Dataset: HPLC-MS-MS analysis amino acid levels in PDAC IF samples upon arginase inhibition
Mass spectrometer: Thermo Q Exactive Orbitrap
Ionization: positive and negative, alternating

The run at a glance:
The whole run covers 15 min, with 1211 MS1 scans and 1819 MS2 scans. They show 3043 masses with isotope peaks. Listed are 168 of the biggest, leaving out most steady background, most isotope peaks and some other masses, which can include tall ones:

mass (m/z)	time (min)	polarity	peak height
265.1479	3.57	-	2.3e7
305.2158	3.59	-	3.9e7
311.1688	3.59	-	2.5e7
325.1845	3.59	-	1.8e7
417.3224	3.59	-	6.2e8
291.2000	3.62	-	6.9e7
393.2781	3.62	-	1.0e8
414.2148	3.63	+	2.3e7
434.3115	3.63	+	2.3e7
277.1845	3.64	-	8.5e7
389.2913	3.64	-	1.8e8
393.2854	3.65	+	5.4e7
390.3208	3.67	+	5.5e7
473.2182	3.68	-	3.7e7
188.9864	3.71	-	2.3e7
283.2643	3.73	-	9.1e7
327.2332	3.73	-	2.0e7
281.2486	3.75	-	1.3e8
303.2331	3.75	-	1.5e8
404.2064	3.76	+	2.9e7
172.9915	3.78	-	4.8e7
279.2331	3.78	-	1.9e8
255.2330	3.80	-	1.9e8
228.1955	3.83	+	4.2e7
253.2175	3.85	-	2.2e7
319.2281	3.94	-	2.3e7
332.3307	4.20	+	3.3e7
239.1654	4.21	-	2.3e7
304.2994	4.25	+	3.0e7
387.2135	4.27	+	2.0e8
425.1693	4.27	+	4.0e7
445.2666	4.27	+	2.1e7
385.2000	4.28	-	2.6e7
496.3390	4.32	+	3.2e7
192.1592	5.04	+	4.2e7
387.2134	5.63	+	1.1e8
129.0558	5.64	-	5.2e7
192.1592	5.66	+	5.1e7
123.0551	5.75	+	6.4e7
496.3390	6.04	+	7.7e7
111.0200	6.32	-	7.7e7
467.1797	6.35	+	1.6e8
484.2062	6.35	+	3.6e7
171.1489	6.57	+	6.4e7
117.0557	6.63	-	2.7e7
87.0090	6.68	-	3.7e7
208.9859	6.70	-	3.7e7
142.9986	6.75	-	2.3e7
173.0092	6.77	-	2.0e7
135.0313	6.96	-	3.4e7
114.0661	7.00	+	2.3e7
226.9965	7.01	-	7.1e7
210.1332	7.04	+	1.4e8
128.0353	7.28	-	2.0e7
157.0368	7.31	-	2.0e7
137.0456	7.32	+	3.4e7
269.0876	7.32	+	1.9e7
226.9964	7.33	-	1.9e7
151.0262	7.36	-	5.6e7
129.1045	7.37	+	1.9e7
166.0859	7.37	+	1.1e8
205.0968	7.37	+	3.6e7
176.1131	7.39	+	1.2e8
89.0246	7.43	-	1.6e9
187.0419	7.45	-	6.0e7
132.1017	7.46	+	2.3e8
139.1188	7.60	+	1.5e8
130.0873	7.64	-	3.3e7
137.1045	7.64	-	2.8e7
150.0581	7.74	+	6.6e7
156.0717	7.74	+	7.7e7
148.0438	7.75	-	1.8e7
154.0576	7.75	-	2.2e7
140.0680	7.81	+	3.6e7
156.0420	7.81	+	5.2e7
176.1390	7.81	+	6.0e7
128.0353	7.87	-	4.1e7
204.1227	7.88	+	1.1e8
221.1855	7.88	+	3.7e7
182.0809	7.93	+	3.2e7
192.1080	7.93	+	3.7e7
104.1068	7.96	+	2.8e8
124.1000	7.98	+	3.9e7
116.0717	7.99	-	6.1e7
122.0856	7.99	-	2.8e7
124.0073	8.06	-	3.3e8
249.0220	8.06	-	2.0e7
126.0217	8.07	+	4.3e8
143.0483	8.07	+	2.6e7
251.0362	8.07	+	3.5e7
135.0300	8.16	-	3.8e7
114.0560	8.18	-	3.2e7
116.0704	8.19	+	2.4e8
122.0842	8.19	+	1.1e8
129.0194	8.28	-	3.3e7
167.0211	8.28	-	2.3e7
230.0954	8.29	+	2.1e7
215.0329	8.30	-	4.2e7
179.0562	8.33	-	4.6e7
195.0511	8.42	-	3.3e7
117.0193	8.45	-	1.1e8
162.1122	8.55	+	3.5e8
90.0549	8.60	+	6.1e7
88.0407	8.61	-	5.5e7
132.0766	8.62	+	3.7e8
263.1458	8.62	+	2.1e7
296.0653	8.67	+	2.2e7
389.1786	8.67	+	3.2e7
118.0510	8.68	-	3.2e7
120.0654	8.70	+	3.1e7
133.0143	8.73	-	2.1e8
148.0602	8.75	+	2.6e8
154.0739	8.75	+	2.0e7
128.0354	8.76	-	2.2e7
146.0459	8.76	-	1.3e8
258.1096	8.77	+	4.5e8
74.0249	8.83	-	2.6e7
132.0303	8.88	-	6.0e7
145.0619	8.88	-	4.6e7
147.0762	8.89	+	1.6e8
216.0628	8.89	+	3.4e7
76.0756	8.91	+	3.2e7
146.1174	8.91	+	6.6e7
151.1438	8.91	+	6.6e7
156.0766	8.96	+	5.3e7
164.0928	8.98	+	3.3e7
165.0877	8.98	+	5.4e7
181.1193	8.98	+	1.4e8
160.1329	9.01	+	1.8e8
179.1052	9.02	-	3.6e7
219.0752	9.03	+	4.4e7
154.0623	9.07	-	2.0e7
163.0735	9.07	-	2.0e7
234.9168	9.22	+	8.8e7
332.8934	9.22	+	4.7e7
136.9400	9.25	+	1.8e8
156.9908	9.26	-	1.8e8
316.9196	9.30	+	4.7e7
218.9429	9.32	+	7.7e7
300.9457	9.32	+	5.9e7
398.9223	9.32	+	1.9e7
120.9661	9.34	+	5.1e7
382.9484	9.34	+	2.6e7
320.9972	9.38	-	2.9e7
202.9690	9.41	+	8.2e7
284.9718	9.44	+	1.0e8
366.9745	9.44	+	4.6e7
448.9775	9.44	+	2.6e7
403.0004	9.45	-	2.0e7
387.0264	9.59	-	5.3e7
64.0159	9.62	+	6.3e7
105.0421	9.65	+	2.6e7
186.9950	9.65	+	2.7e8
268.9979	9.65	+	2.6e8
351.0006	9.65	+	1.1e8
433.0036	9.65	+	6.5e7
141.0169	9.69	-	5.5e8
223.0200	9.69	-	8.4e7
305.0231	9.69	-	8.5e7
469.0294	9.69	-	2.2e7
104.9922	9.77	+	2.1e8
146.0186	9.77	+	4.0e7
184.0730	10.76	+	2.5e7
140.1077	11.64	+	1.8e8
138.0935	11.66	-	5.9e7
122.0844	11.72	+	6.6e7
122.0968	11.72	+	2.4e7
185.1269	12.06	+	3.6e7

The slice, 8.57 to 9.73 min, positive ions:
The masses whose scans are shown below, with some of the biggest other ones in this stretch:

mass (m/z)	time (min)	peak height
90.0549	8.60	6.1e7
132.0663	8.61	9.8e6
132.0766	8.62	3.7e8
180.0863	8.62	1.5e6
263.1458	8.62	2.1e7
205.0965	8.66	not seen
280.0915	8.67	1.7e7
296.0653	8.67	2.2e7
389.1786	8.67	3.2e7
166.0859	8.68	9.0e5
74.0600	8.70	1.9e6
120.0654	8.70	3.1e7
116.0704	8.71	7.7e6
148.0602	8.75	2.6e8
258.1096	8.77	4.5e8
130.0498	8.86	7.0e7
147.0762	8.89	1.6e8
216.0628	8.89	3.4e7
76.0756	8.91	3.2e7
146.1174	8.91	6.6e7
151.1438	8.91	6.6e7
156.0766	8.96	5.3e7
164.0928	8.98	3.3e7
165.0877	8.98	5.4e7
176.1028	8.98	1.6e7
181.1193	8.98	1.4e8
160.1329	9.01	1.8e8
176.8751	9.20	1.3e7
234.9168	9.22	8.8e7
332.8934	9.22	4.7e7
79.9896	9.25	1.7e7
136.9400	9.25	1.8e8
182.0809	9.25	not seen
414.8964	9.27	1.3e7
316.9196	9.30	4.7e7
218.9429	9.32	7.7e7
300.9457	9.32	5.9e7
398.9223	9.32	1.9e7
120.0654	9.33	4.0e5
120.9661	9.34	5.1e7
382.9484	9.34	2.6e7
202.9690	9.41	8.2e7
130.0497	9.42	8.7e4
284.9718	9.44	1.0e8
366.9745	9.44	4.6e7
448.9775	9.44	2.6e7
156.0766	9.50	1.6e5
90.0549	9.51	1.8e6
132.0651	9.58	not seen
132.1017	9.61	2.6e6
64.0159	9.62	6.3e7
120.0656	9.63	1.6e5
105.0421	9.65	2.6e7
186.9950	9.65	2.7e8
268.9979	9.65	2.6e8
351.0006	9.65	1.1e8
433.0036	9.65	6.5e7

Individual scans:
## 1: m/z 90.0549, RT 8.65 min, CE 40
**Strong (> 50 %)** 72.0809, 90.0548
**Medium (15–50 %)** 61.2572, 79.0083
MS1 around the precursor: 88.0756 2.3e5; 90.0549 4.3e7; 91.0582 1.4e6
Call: Tentative composition C3H8NO2+. May be an in-source fragment. Some main peaks are unassigned, so the spectrum may be mixed.

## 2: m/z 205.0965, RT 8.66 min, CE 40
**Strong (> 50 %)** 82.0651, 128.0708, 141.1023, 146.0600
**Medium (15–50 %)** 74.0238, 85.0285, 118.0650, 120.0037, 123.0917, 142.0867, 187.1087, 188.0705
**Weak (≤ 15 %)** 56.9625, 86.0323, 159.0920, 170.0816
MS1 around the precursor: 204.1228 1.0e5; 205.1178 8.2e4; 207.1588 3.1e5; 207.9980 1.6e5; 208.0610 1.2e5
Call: Tentative composition C11H13N2O2+. Confidence 0.70.
Chance of each structure for C11H12N2O2 [M+H]+:
- 0.28 Tryptophan, NC(Cc1c[nH]c2ccccc12)C(=O)O
- 0.72 something else
Peaks:
- 188.0705 C11H10NO2+ (NH3 lost)
- 159.0920 C10H11N2+ (CH2O2 lost)
- 146.0600 C9H8NO+ (C2H5NO lost)
- 128.0708 C6H10NO2+ (C5H3N lost)
- 123.0917 C7H11N2+ (C4H2O2 lost)
- 118.0650 C8H8N+ (C3H5NO2 lost)
- 85.0285 C4H5O2+
- 82.0651 C5H8N+
- 74.0238 C2H4NO2+

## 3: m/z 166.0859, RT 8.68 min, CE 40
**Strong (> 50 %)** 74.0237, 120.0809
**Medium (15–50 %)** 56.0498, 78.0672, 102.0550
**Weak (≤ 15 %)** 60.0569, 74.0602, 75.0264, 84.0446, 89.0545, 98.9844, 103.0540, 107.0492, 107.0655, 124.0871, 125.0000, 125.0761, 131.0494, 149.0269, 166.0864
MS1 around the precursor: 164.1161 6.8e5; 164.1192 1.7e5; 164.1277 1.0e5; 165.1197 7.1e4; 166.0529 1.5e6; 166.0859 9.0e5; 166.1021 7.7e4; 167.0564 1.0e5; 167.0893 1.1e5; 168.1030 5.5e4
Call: [M+H]+ of C9H11NO2, probably Phenylalanine, NC(Cc1ccccc1)C(=O)O. Confidence 0.83. Likely class: Carboxylic acids and derivatives. The spectrum may be mixed.
Chance of each structure for C9H11NO2 [M+H]+:
- 0.83 Phenylalanine, NC(Cc1ccccc1)C(=O)O
- 0.03 2-amino-2-cyclohepta-2,4,6-trien-1-ylacetic acid, NC(C(=O)O)C1C=CC=CC=C1
- 0.14 something else
Peaks:
- 166.0864 precursor
- 120.0809 C8H10N+ phenylalanine immonium
- 103.0540 C8H7+ (CH5NO2 lost)
- 102.0550 C4H8NO2+ (C5H4 lost)
- 74.0602 C3H8NO+ (C6H4O lost)
- 74.0237 C2H4NO2+ (C7H8 lost)
- 56.0498 C3H6N+

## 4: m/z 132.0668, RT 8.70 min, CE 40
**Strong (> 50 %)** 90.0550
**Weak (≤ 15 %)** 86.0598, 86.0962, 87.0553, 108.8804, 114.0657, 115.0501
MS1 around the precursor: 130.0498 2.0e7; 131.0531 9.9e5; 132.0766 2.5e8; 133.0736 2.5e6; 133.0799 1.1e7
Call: Low-mass fragments fit 90.0550 C3H8NO2+. The spectrum may be mixed.

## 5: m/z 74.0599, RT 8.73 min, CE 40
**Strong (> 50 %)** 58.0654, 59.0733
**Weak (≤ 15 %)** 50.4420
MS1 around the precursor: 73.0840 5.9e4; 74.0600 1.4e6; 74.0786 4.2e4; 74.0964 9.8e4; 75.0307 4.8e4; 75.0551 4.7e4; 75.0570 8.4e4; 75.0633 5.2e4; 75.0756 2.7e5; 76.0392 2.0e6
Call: The ion is C3H8NO+.

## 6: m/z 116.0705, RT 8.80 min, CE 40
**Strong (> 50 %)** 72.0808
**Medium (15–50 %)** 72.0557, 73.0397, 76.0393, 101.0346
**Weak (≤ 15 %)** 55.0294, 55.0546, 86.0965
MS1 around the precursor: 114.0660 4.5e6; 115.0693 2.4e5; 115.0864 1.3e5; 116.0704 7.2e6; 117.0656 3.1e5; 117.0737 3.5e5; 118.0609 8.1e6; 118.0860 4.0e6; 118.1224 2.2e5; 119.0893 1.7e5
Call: C5H10NO2+; most likely C5H9NO2 as [M+H]+. No structure assigned. Confidence 0.84.
Chance of each structure for C5H9NO2 [M+H]+:
- 0.06 4,4-dimethyl-1,3-oxazolidin-2-one, CC1(C)COC(=O)N1
- 0.05 5,5-dimethyl-1,3-oxazolidin-2-one, CC1(C)CNC(=O)O1
- 0.89 something else
Peaks:
- 76.0393 C2H6NO2+ (C3H4 lost)
- 72.0808 C4H10N+ (CO2 lost)
- 55.0546 C4H7+ (CH3NO2 lost)

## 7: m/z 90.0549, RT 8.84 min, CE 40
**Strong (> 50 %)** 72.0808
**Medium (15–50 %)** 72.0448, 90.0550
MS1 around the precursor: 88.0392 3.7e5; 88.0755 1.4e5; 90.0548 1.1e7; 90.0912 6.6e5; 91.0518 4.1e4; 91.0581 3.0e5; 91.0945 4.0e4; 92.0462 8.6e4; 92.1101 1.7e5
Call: The ion is C3H8NO2+.

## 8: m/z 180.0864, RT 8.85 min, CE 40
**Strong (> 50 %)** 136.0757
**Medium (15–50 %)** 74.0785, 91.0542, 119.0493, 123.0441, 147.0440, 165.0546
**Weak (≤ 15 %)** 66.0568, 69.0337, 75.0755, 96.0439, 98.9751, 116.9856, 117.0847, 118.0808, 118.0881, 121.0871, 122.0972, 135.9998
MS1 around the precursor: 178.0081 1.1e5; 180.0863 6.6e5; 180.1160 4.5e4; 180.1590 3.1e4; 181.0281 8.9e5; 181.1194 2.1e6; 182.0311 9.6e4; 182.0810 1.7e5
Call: Tentative composition C6H14NO5+. This spectrum alone may not be enough to confirm it. Some main peaks are unassigned, so the spectrum may be mixed.

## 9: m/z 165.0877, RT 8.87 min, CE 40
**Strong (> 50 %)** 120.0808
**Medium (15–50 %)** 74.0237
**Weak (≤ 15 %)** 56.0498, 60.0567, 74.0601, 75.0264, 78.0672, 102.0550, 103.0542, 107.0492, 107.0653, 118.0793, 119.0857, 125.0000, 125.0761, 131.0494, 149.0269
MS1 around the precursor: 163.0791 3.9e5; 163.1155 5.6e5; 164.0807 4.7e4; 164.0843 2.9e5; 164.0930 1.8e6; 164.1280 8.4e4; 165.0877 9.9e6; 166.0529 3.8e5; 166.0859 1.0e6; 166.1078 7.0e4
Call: Precursor loses C3H9NO2 to 74.0237. Low-mass fragments fit 74.0237 C2H4NO2+, 56.0498 C3H6N+.

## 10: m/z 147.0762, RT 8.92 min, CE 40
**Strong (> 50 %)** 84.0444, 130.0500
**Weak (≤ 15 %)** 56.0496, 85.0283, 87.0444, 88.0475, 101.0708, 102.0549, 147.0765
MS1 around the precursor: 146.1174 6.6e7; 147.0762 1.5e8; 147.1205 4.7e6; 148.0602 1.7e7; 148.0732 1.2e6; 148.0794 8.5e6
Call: [M+H]+ of Glutamine (C5H10N2O3); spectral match. N=C(O)CCC(N)C(=O)O. (Carboxylic acids and derivatives).
Peaks:
- 147.0765 precursor
- 130.0500 C5H8NO3+ (NH3 lost)
- 102.0549 C4H8NO2+ (CH3NO lost)
- 101.0708 C4H9N2O+ (CH2O2 lost)
- 85.0283 C4H5O2+ (CH6N2O lost)
- 84.0444 C4H6NO+ (CH5NO2 lost)
- 56.0496 C3H6N+ (C2H5NO3 lost)

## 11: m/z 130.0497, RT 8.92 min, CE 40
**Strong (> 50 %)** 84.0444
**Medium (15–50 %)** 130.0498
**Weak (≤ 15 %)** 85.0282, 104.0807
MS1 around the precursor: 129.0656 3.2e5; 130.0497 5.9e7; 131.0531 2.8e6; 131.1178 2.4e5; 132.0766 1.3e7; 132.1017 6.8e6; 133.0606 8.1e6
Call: Comes out with scan 10, and together they fit one molecule, C5H10N2O3, as [M+H]+ there and [M+H-NH3]+ here. The ion is then C5H8NO3+.
Peaks:
- 130.0498 precursor
- 85.0282 C4H5O2+ (CH3NO lost)
- 84.0444 C4H6NO+ (CH2O2 lost)

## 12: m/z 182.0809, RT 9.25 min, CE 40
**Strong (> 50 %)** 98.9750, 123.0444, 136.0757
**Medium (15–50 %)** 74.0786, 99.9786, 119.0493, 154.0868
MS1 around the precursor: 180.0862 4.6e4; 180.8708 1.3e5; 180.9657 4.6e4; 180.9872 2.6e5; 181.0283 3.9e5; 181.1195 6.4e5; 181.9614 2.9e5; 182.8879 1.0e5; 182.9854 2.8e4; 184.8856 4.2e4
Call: C9H12NO3+; most likely C9H11NO3 as [M+H]+. No structure assigned. Confidence 0.96.
Peaks:
- 154.0868 C8H12NO2+ (CO lost)
- 136.0757 C8H10NO+ (CH2O2 lost)
- 123.0444 C7H7O2+ (C2H5NO lost)
- 119.0493 C8H7O+ (CH5NO2 lost)

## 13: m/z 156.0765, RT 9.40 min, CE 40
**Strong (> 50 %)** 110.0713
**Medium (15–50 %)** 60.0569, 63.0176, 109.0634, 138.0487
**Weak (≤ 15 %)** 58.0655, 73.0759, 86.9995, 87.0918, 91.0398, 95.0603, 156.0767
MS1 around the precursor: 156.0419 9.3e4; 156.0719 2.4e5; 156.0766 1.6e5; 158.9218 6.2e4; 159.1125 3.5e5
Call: [M+H]+ of C6H9N3O2, probably histidine, NC(Cc1c[nH]cn1)C(=O)O. Confidence 0.82. Likely class: Carboxylic acids and derivatives. The spectrum may be mixed.
Chance of each structure for C6H9N3O2 [M+H]+:
- 0.82 histidine, NC(Cc1c[nH]cn1)C(=O)O
- 0.18 something else
Peaks:
- 156.0767 precursor
- 110.0713 C5H8N3+ histidine immonium
- 109.0634 C5H7N3+•
- 95.0603 C5H7N2+ (CH3NO2 lost)
- 58.0655 C3H8N+ (C3H2N2O2 lost)

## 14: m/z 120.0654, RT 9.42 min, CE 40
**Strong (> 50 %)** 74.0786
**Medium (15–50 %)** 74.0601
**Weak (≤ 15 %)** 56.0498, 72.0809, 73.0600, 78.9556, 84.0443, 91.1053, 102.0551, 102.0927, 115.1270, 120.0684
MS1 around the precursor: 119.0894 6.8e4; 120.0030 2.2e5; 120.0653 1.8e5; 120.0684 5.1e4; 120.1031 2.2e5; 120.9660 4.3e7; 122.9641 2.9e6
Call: The ion is C4H10NO3+. Some main peaks are unassigned, so the spectrum may be mixed. The spectrum may be mixed.

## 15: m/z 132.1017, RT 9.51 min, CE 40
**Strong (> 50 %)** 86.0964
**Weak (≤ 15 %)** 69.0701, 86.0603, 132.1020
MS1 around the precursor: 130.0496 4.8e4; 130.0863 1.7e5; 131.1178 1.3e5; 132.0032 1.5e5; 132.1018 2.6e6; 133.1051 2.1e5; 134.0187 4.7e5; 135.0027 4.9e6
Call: Tentatively Isoleucine, CCC(C)C(N)C(=O)O or a related isomer (C6H13NO2, [M+H]+). Confidence 0.53. Likely class: Carboxylic acids and derivatives.
Chance of each structure for C6H13NO2 [M+H]+:
- 0.26 Isoleucine, CCC(C)C(N)C(=O)O
- 0.09 Leucine, CC(C)CC(N)C(=O)O
- 0.03 Norleucine, CCCCC(N)C(=O)O
- 0.62 something else
Peaks:
- 132.1020 precursor
- 86.0964 C5H12N+ (CH2O2 lost)
- 69.0701 C5H9+ (CH5NO2 lost)

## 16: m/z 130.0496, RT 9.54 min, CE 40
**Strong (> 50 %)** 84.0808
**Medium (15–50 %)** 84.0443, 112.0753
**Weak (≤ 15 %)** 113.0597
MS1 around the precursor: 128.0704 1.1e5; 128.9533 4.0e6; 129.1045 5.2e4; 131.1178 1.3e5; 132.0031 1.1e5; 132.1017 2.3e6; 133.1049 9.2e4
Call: C5H8NO3+; most likely C5H7NO3 as [M+H]+. No structure assigned.

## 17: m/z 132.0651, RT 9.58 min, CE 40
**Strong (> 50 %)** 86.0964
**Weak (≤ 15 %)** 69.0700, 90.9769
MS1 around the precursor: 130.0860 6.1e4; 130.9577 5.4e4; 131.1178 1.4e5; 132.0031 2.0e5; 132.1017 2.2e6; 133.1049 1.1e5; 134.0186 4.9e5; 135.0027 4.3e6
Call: Tentative composition C5H10NO3+. This scan alone may not settle the call. Some main peaks are unassigned, so the spectrum may be mixed.

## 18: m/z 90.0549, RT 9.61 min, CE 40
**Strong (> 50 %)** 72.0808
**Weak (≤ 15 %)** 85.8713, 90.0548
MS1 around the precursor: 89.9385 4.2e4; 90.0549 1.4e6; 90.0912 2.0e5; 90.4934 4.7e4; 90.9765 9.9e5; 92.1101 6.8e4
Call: The ion is C3H8NO2+. This scan alone may not settle the call. Some main peaks are unassigned, so the spectrum may be mixed.

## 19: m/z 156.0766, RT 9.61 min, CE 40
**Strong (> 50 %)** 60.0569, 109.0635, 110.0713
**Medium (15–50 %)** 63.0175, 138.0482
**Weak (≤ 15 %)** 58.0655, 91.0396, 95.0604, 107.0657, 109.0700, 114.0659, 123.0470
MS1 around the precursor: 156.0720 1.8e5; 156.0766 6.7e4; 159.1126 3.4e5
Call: [M+H]+ of C6H9N3O2, probably histidine, NC(Cc1c[nH]cn1)C(=O)O. Confidence 0.83. Likely class: Carboxylic acids and derivatives. The spectrum may be mixed.
Chance of each structure for C6H9N3O2 [M+H]+:
- 0.83 histidine, NC(Cc1c[nH]cn1)C(=O)O
- 0.17 something else
Peaks:
- 114.0659 C4H8N3O+ (C2H2O lost)
- 110.0713 C5H8N3+ histidine immonium
- 109.0635 C5H7N3+•
- 95.0604 C5H7N2+ (CH3NO2 lost)
- 58.0655 C3H8N+ (C3H2N2O2 lost)

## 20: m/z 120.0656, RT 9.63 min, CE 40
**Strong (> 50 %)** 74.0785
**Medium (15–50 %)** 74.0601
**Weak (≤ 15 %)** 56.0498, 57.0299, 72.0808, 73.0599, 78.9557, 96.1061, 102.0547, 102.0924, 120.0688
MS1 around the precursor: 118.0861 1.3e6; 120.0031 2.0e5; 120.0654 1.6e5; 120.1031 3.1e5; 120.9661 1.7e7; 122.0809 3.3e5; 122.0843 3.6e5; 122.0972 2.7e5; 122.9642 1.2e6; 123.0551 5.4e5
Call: The ion is C4H10NO3+. Some main peaks are unassigned, so the spectrum may be mixed. The spectrum may be mixed.

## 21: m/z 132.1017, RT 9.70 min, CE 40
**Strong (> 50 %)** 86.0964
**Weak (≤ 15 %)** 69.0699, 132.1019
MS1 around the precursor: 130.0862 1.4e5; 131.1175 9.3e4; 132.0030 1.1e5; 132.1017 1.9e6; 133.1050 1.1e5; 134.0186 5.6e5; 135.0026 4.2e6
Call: Tentatively Isoleucine, CCC(C)C(N)C(=O)O or a related isomer (C6H13NO2, [M+H]+). Confidence 0.53. Likely class: Carboxylic acids and derivatives.
Chance of each structure for C6H13NO2 [M+H]+:
- 0.26 Isoleucine, CCC(C)C(N)C(=O)O
- 0.09 Leucine, CC(C)CC(N)C(=O)O
- 0.03 Norleucine, CCCCC(N)C(=O)O
- 0.62 something else
Peaks:
- 132.1019 precursor
- 86.0964 C5H12N+ (CH2O2 lost)
- 69.0699 C5H9+ (CH5NO2 lost)

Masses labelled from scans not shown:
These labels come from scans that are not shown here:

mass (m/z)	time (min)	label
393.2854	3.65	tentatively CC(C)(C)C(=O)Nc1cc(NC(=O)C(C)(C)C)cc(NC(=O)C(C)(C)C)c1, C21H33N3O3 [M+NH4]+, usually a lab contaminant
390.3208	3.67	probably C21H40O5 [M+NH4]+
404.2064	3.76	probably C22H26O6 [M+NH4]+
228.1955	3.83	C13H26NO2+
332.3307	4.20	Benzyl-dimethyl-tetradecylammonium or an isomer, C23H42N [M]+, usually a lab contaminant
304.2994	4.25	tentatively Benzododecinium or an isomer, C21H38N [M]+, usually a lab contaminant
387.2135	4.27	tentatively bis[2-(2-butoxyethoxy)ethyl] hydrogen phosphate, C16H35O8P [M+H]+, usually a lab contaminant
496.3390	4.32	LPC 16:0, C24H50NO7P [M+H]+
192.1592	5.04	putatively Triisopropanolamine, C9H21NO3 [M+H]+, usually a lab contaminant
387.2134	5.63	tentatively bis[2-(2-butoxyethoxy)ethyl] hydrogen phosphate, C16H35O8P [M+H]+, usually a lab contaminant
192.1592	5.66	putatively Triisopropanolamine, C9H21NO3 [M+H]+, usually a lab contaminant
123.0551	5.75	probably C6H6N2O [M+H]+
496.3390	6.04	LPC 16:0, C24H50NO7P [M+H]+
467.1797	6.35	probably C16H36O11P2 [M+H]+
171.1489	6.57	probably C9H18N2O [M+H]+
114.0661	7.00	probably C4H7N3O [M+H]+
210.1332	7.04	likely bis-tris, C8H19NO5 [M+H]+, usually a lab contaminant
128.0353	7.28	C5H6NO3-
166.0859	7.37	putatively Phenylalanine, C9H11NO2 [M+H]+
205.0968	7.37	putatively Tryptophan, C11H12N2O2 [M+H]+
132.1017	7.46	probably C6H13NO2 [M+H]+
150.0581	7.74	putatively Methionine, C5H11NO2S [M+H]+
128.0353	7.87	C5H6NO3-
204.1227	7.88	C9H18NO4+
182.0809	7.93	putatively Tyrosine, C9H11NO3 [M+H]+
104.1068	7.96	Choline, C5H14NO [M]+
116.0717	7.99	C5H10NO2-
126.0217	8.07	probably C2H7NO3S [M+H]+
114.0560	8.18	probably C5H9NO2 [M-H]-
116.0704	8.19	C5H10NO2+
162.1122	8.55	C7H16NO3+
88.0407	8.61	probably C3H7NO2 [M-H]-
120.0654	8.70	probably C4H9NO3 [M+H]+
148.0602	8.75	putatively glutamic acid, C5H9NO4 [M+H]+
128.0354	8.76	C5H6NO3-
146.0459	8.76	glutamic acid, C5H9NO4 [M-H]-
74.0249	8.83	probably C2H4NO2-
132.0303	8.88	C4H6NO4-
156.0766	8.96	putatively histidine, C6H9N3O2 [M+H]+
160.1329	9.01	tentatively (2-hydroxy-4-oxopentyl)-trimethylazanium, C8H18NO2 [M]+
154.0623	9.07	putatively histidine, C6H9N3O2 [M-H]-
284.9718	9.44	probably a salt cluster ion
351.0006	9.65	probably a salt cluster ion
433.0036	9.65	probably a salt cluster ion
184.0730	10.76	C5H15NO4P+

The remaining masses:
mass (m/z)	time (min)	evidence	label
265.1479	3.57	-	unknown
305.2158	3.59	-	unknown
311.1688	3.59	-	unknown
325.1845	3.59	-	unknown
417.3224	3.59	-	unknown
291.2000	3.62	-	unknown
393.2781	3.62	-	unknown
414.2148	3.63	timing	probably [M+K]+ of the molecule that gives 393.2854 (C21H33N3O3), usually a lab contaminant
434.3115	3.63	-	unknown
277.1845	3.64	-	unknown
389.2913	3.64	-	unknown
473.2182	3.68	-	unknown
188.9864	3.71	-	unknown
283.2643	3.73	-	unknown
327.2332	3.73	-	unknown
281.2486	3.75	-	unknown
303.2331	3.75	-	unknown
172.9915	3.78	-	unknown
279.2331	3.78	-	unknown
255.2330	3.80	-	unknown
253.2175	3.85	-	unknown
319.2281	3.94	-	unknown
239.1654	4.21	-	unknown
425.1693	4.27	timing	probably [M+K]+ of the molecule that gives 387.2135 (C16H35O8P), usually a lab contaminant
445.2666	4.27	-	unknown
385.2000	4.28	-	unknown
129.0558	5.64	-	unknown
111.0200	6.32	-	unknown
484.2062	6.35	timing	probably [M+NH4]+ of the molecule that gives 467.1797 (C16H36O11P2)
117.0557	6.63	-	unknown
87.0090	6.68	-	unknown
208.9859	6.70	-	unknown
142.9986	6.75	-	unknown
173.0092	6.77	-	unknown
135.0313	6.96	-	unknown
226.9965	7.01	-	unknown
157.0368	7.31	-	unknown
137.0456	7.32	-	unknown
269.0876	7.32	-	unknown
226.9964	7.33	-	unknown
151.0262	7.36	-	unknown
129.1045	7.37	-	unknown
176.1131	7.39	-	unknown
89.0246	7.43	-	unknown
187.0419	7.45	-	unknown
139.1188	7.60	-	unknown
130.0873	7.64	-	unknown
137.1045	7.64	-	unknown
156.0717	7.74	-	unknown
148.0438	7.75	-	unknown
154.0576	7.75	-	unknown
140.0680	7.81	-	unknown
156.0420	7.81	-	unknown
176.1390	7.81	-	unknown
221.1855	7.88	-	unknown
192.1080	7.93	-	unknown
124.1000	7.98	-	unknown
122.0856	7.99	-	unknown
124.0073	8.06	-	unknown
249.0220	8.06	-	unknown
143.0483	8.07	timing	probably [M+NH4]+ of the molecule that gives 126.0217 (C2H7NO3S)
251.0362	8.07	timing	probably [2M+H]+ of the molecule that gives 126.0217 (C2H7NO3S)
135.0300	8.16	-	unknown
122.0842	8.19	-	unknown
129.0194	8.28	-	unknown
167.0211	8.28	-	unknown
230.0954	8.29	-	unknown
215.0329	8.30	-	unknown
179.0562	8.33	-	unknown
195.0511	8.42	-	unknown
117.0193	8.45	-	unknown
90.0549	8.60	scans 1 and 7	tentatively C3H8NO2+ (the spectrum may be mixed)
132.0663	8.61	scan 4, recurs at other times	unknown (perhaps background, or a peak's tail)
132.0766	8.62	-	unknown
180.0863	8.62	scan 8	tentatively C6H14NO5+ (the spectrum may be mixed)
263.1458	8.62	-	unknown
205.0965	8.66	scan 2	tentatively C11H13N2O2+ (not in the survey scan, so doubtful)
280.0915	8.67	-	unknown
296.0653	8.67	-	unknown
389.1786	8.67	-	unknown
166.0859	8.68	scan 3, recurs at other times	likely Phenylalanine, C9H11NO2 [M+H]+ (the spectrum may be mixed) (perhaps background, or a peak's tail)
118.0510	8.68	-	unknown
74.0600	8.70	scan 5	probably C3H8NO+
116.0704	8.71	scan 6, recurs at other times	probably C5H9NO2 [M+H]+ (perhaps background, or a peak's tail)
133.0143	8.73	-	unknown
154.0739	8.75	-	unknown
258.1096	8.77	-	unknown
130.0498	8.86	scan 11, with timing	probably [M+H-NH3]+ of the molecule that gives 147.0762 (putatively Glutamine)
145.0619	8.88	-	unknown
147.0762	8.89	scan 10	putatively Glutamine, C5H10N2O3 [M+H]+
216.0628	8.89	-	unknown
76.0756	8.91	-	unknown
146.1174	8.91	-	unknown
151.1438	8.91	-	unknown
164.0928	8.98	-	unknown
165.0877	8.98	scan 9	unknown
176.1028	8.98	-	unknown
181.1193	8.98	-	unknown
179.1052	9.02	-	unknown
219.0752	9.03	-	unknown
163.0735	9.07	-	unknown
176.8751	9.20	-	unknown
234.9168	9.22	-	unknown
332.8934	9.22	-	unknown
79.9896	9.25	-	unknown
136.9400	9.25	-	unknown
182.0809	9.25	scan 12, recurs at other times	probably C9H11NO3 [M+H]+ (not in the survey scan, so doubtful) (perhaps background, or a peak's tail)
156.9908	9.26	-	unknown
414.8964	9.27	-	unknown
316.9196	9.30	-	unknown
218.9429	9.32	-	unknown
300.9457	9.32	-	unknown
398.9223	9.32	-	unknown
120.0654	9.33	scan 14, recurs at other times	probably C4H10NO3+ (the spectrum may be mixed) (perhaps background, or a peak's tail)
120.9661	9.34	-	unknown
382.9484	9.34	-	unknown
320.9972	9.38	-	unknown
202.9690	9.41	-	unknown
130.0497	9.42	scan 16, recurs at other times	probably C5H7NO3 [M+H]+ (perhaps background, or a peak's tail)
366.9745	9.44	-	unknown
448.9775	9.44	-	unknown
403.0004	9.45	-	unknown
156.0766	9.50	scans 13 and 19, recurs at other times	likely histidine, C6H9N3O2 [M+H]+ (the spectrum may be mixed) (perhaps background, or a peak's tail)
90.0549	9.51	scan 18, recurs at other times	probably C3H8NO2+ (the spectrum may be mixed) (perhaps background, or a peak's tail)
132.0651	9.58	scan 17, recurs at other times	tentatively C5H10NO3+ (the spectrum may be mixed) (not in the survey scan, so doubtful) (perhaps background, or a peak's tail)
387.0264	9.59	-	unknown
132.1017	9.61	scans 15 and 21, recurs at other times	tentatively Isoleucine or an isomer, C6H13NO2 [M+H]+ (perhaps background, or a peak's tail)
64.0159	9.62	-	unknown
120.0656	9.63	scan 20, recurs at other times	probably C4H10NO3+ (the spectrum may be mixed) (perhaps background, or a peak's tail)
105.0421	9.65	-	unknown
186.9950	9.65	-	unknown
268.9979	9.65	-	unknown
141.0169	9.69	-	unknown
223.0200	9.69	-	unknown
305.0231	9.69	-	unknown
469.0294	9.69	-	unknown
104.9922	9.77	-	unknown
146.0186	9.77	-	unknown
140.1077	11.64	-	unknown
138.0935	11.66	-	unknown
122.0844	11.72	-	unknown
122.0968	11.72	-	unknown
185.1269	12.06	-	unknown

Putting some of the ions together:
- At 3.65 min, 2 masses probably come from one molecule, tentatively CC(C)(C)C(=O)Nc1cc(NC(=O)C(C)(C)C)cc(NC(=O)C(C)(C)C)c1 (C21H33N3O3), usually a lab contaminant: 393.2854 [M+NH4]+ and 414.2148 [M+K]+.
- At 4.27 min, 2 masses probably come from one molecule, tentatively bis[2-(2-butoxyethoxy)ethyl] hydrogen phosphate (C16H35O8P), usually a lab contaminant: 387.2135 [M+H]+ and 425.1693 [M+K]+.
- At 6.35 min, 2 masses probably come from one molecule, C16H36O11P2: 467.1797 [M+H]+ and 484.2062 [M+NH4]+.
- At 8.07 min, 3 masses probably come from one molecule, C2H7NO3S: 126.0217 [M+H]+, 143.0483 [M+NH4]+ and 251.0362 [2M+H]+.
- At 8.89 min, 2 masses probably come from one molecule, putatively Glutamine (C5H10N2O3): 147.0762 [M+H]+ and 130.0498 [M+H-NH3]+.